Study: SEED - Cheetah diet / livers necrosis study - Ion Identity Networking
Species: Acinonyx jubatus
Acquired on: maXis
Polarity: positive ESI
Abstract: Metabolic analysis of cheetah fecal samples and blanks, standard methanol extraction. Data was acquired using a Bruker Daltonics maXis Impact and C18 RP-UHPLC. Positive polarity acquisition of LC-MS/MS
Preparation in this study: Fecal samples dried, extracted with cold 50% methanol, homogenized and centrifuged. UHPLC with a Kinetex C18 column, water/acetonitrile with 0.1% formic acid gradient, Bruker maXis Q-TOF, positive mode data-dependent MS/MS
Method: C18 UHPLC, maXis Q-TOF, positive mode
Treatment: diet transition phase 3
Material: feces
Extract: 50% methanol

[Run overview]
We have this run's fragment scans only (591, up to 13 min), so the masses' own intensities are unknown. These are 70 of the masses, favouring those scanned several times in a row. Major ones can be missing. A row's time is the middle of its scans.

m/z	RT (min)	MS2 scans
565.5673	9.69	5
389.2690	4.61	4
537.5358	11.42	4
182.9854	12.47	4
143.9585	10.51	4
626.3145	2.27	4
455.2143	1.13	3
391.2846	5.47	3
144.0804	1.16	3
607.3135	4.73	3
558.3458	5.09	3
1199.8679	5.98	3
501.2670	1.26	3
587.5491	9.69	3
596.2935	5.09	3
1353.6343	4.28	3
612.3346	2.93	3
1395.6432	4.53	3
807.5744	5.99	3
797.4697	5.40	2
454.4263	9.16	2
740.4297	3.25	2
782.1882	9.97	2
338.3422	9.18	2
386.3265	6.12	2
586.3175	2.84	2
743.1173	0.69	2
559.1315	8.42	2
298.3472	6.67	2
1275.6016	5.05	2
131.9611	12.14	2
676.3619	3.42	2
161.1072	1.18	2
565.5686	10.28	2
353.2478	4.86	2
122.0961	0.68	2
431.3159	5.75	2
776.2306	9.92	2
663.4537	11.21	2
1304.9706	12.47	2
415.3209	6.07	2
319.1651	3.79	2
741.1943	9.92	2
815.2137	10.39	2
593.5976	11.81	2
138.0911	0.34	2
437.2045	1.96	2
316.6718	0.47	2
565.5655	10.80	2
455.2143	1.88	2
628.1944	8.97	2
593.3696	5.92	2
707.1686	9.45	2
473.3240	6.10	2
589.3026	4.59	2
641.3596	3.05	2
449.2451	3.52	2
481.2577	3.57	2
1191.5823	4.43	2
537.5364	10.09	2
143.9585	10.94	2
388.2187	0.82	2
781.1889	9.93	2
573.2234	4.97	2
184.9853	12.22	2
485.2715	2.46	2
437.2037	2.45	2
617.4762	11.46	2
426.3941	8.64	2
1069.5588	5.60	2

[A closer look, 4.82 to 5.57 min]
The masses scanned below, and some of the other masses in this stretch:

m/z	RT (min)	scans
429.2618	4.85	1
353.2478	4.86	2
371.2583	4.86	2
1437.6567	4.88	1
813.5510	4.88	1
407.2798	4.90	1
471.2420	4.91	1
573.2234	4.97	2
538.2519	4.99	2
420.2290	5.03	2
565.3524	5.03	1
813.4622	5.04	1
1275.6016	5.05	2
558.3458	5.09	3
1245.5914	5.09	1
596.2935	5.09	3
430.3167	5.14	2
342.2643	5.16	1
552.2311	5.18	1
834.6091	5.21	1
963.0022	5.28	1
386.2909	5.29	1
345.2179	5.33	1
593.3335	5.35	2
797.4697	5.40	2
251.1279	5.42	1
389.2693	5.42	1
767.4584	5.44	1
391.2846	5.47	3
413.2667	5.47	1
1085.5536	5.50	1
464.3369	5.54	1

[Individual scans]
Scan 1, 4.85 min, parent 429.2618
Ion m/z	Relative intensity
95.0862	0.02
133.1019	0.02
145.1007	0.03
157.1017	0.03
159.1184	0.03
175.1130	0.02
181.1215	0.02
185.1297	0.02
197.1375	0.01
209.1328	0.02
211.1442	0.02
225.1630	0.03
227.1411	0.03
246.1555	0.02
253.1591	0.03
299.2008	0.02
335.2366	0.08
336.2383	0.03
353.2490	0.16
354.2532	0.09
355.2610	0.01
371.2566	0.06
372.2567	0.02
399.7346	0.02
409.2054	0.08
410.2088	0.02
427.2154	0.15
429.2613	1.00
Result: Best ion formula, uncertain: C24H38NaO5+. A better scan would help confirm this.

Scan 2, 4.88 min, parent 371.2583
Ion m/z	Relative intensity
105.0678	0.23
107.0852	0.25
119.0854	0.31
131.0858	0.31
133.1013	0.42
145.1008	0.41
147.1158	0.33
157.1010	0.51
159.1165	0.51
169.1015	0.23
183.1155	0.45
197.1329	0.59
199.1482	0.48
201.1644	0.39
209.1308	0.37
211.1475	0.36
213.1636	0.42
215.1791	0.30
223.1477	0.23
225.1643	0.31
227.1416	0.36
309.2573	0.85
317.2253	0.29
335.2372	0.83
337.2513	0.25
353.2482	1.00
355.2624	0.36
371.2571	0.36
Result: Precursor loses 2 H2O to 335.2372, 3 H2O to 317.2253. Fragments: 335.2372 C24H31O+, 309.2573 C23H33+, 197.1329 C15H17+, 159.1165 C12H15+. Ion formula C24H35O3+; adduct and structure open. Possibly formed in the source. Estimated probability 1.00.

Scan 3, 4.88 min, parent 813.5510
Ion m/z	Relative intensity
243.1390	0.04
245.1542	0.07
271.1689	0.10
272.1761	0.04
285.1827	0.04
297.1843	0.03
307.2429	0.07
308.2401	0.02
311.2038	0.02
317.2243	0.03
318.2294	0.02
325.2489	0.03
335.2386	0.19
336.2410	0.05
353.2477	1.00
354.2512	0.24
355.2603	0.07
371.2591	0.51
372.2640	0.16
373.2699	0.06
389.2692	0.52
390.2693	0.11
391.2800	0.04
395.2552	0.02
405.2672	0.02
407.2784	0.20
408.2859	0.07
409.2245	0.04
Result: Assigned product ions: 407.2784 C24H39O5+, 353.2477 C24H33O2+. Ion formula C48H77O10+; adduct and structure open.

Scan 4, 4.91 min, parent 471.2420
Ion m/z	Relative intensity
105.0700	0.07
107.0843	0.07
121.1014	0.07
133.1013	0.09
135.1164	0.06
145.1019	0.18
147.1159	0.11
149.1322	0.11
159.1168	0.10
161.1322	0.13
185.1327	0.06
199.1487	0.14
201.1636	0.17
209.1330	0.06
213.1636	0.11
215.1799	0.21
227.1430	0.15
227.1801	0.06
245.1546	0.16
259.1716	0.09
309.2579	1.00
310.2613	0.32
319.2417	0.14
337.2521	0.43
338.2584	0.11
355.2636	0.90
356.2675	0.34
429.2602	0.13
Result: Assigned ions: 309.2579 C23H33+, 201.1636 C15H21+. C24H39O7S+; most likely C24H38O7S as [M+H]+. No structure assigned.

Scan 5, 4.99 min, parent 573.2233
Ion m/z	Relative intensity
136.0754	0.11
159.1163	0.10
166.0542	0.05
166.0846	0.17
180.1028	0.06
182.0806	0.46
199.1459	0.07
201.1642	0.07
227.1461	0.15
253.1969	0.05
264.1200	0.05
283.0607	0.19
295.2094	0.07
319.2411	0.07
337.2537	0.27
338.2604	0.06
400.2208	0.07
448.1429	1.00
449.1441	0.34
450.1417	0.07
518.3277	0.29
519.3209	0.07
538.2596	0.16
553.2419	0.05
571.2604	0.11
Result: Low-mass fragments fit 159.1163 C12H15+, 136.0754 C8H10NO+. Formula: undetermined. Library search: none.

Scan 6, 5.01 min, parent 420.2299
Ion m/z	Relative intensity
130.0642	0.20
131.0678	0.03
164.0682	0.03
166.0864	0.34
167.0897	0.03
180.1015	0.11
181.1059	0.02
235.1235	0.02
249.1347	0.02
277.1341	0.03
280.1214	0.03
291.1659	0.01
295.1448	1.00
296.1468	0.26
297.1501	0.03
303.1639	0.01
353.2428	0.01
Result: Peaks explained: 180.1015 C10H14NO2+, 166.0864 C9H12NO2+, 130.0642 C9H8N+. Best ion formula, uncertain: C25H30N3O3+.

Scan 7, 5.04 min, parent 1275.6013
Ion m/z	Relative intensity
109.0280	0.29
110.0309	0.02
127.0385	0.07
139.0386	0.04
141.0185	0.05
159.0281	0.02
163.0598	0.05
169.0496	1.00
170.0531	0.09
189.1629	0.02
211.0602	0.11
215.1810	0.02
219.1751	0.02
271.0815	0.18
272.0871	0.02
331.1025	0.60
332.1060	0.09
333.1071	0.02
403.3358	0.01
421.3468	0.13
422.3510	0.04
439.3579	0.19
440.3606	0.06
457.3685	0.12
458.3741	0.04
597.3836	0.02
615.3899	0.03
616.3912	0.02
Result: Fragments: 331.1025 C14H19O9+, 169.0496 C8H9O4+. Likely Soyasaponin Af, CC(=O)OCC1OC(OC2C(O)COC(OC3C(O)C(C)(C)CC4C5=CCC6C7(C)CCC(OC8OC(C(=O)O)C(O)C(O)C8OC8OC(CO)C(O)C(O)C8O)C(C)(CO)C7CCC6(C)C5(C)CCC43C)C2O)C(OC(C)=O)C(OC(C)=O)C1OC(C)=O or a close isomer (C61H94O28, [M+H]+). Estimated probability 0.78.

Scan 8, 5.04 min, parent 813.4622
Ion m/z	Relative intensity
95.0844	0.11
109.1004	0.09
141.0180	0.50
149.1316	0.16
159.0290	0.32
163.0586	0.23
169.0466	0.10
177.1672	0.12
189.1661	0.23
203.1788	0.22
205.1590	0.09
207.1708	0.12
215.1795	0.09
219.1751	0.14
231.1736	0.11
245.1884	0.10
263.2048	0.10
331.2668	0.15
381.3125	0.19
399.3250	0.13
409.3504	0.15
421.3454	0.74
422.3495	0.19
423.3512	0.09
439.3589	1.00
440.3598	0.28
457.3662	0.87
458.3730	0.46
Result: Peaks explained: 457.3662 C30H49O3+, 421.3454 C30H45O+, 203.1788 C15H23+, 159.0290 C6H7O5+, 149.1316 C11H17+, 141.0180 C6H5O4+. Ion formula C42H69O15+; adduct and structure open. Estimated probability 0.96.

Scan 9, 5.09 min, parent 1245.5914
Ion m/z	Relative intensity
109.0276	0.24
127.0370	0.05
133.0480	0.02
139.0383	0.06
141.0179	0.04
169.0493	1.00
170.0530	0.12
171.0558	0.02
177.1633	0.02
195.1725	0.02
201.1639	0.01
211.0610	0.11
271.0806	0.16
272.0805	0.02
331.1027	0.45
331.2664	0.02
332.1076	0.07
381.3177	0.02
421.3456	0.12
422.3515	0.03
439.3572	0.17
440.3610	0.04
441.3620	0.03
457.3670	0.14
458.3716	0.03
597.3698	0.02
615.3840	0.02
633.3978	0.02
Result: Fragments: 331.1027 C14H19O9+, 169.0493 C8H9O4+, 109.0276 C6H5O2+. [M+H]+ of C60H92O27; a weak lead is Soyasaponin Ah, CC(=O)OCC1OC(OC2C(O)COC(OC3C(O)C(C)(C)CC4C5=CCC6C7(C)CCC(OC8OC(C(=O)O)C(O)C(O)C8OC8OCC(O)C(O)C8O)C(C)(CO)C7CCC6(C)C5(C)CCC43C)C2O)C(OC(C)=O)C(OC(C)=O)C1OC(C)=O or something close to it. Estimated probability 0.69.

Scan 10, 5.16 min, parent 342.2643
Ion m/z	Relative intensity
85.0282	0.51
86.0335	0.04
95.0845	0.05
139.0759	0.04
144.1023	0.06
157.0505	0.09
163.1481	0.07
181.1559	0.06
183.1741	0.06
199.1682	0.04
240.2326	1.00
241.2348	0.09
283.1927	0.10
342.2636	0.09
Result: Peaks explained: 240.2326 C15H30NO+, 183.1741 C12H23O+, 163.1481 C12H19+, 144.1023 C7H14NO2+, 95.0845 C7H11+, 85.0282 C4H5O2+. Ion formula C19H36NO4+; adduct and structure open. Estimated probability 1.00. Class: Fatty Acyls.

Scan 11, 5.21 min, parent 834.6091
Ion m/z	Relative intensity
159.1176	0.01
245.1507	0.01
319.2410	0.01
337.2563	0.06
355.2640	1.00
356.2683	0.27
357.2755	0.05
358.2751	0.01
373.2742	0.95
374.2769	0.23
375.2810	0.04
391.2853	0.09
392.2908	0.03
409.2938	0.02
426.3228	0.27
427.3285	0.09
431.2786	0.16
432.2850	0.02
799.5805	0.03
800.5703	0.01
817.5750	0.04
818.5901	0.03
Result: Ion formula C48H84NO10+; adduct and structure open.

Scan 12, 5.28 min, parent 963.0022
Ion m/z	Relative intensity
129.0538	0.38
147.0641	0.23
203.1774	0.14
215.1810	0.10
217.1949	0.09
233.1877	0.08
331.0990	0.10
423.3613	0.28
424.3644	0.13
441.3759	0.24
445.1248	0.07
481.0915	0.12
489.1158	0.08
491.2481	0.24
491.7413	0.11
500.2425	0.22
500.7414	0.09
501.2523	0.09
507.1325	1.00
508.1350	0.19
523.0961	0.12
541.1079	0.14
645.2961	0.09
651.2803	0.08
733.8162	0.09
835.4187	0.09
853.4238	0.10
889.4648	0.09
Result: Low-mass fragments fit 129.0538 C6H9O3+. Formula: undetermined. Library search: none.

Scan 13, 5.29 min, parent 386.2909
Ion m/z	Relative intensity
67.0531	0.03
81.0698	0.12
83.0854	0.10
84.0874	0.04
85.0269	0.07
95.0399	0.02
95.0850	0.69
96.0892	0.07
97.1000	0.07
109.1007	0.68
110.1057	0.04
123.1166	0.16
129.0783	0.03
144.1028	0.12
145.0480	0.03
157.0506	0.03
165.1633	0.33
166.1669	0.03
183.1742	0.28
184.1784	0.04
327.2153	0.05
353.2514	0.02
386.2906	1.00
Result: Fragments: 183.1742 C12H23O+, 165.1633 C12H21+, 109.1007 C8H13+, 95.0850 C7H11+. Ion formula C21H40NO5+; adduct and structure open. Estimated probability 1.00.

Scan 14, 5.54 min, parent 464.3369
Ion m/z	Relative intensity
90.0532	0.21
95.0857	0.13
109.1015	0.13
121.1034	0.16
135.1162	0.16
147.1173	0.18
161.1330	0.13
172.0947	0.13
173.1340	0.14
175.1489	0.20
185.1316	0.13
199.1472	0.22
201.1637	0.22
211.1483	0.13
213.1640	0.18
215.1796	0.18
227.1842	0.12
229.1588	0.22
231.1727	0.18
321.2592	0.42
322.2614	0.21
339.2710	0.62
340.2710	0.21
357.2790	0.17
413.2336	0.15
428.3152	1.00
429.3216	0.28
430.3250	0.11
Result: Precursor loses 2 H2O to 428.3152. Peaks explained: 428.3152 C27H42NO3+, 229.1588 C16H21O+, 201.1637 C15H21+, 199.1472 C15H19+. Likely CC(CCC(=O)NCCC(=O)O)C1CCC2C3CCC4CC(O)CCC4(C)C3CC(O)C12C or a close isomer (C27H45NO5, [M+H]+). Estimated probability 0.81. Class: Steroids and steroid derivatives.

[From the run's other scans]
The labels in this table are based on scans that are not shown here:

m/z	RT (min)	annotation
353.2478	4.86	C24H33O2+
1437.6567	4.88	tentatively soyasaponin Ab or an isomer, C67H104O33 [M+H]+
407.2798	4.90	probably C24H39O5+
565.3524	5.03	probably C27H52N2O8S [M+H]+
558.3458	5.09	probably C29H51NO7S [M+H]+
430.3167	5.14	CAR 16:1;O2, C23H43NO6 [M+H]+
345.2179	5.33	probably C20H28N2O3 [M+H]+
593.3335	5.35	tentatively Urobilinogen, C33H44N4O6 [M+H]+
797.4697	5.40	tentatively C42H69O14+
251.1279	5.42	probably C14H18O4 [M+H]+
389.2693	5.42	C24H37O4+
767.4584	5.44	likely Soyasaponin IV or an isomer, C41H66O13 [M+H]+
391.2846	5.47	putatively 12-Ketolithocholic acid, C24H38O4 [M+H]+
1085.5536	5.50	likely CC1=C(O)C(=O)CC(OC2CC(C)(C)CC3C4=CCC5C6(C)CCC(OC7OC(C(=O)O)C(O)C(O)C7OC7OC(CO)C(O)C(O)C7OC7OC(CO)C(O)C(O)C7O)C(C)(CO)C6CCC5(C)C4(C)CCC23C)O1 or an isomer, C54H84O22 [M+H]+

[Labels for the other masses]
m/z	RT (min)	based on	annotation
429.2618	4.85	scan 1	tentatively C24H38NaO5+
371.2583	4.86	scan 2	C24H35O3+
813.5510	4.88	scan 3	probably C48H77O10+
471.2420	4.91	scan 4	probably C24H38O7S [M+H]+
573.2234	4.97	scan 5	unassigned
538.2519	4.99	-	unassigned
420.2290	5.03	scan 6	tentatively C25H30N3O3+
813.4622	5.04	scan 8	C42H69O15+
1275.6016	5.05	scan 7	likely Soyasaponin Af or an isomer, C61H94O28 [M+H]+
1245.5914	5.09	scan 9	tentatively Soyasaponin Ah or an isomer, C60H92O27 [M+H]+
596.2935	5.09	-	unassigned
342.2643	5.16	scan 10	C19H36NO4+
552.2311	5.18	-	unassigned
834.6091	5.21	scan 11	probably C48H84NO10+
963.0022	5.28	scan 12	unassigned
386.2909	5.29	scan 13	C21H40NO5+
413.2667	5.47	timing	probably [M+Na]+ of the molecule that gives 391.2846 (putatively 12-Ketolithocholic acid)
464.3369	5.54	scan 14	likely CC(CCC(=O)NCCC(=O)O)C1CCC2C3CCC4CC(O)CCC4(C)C3CC(O)C12C or an isomer, C27H45NO5 [M+H]+

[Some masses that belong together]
- At 5.47 min, 2 masses probably come from one molecule, putatively 12-Ketolithocholic acid (C24H38O4): 391.2846 [M+H]+ and 413.2667 [M+Na]+.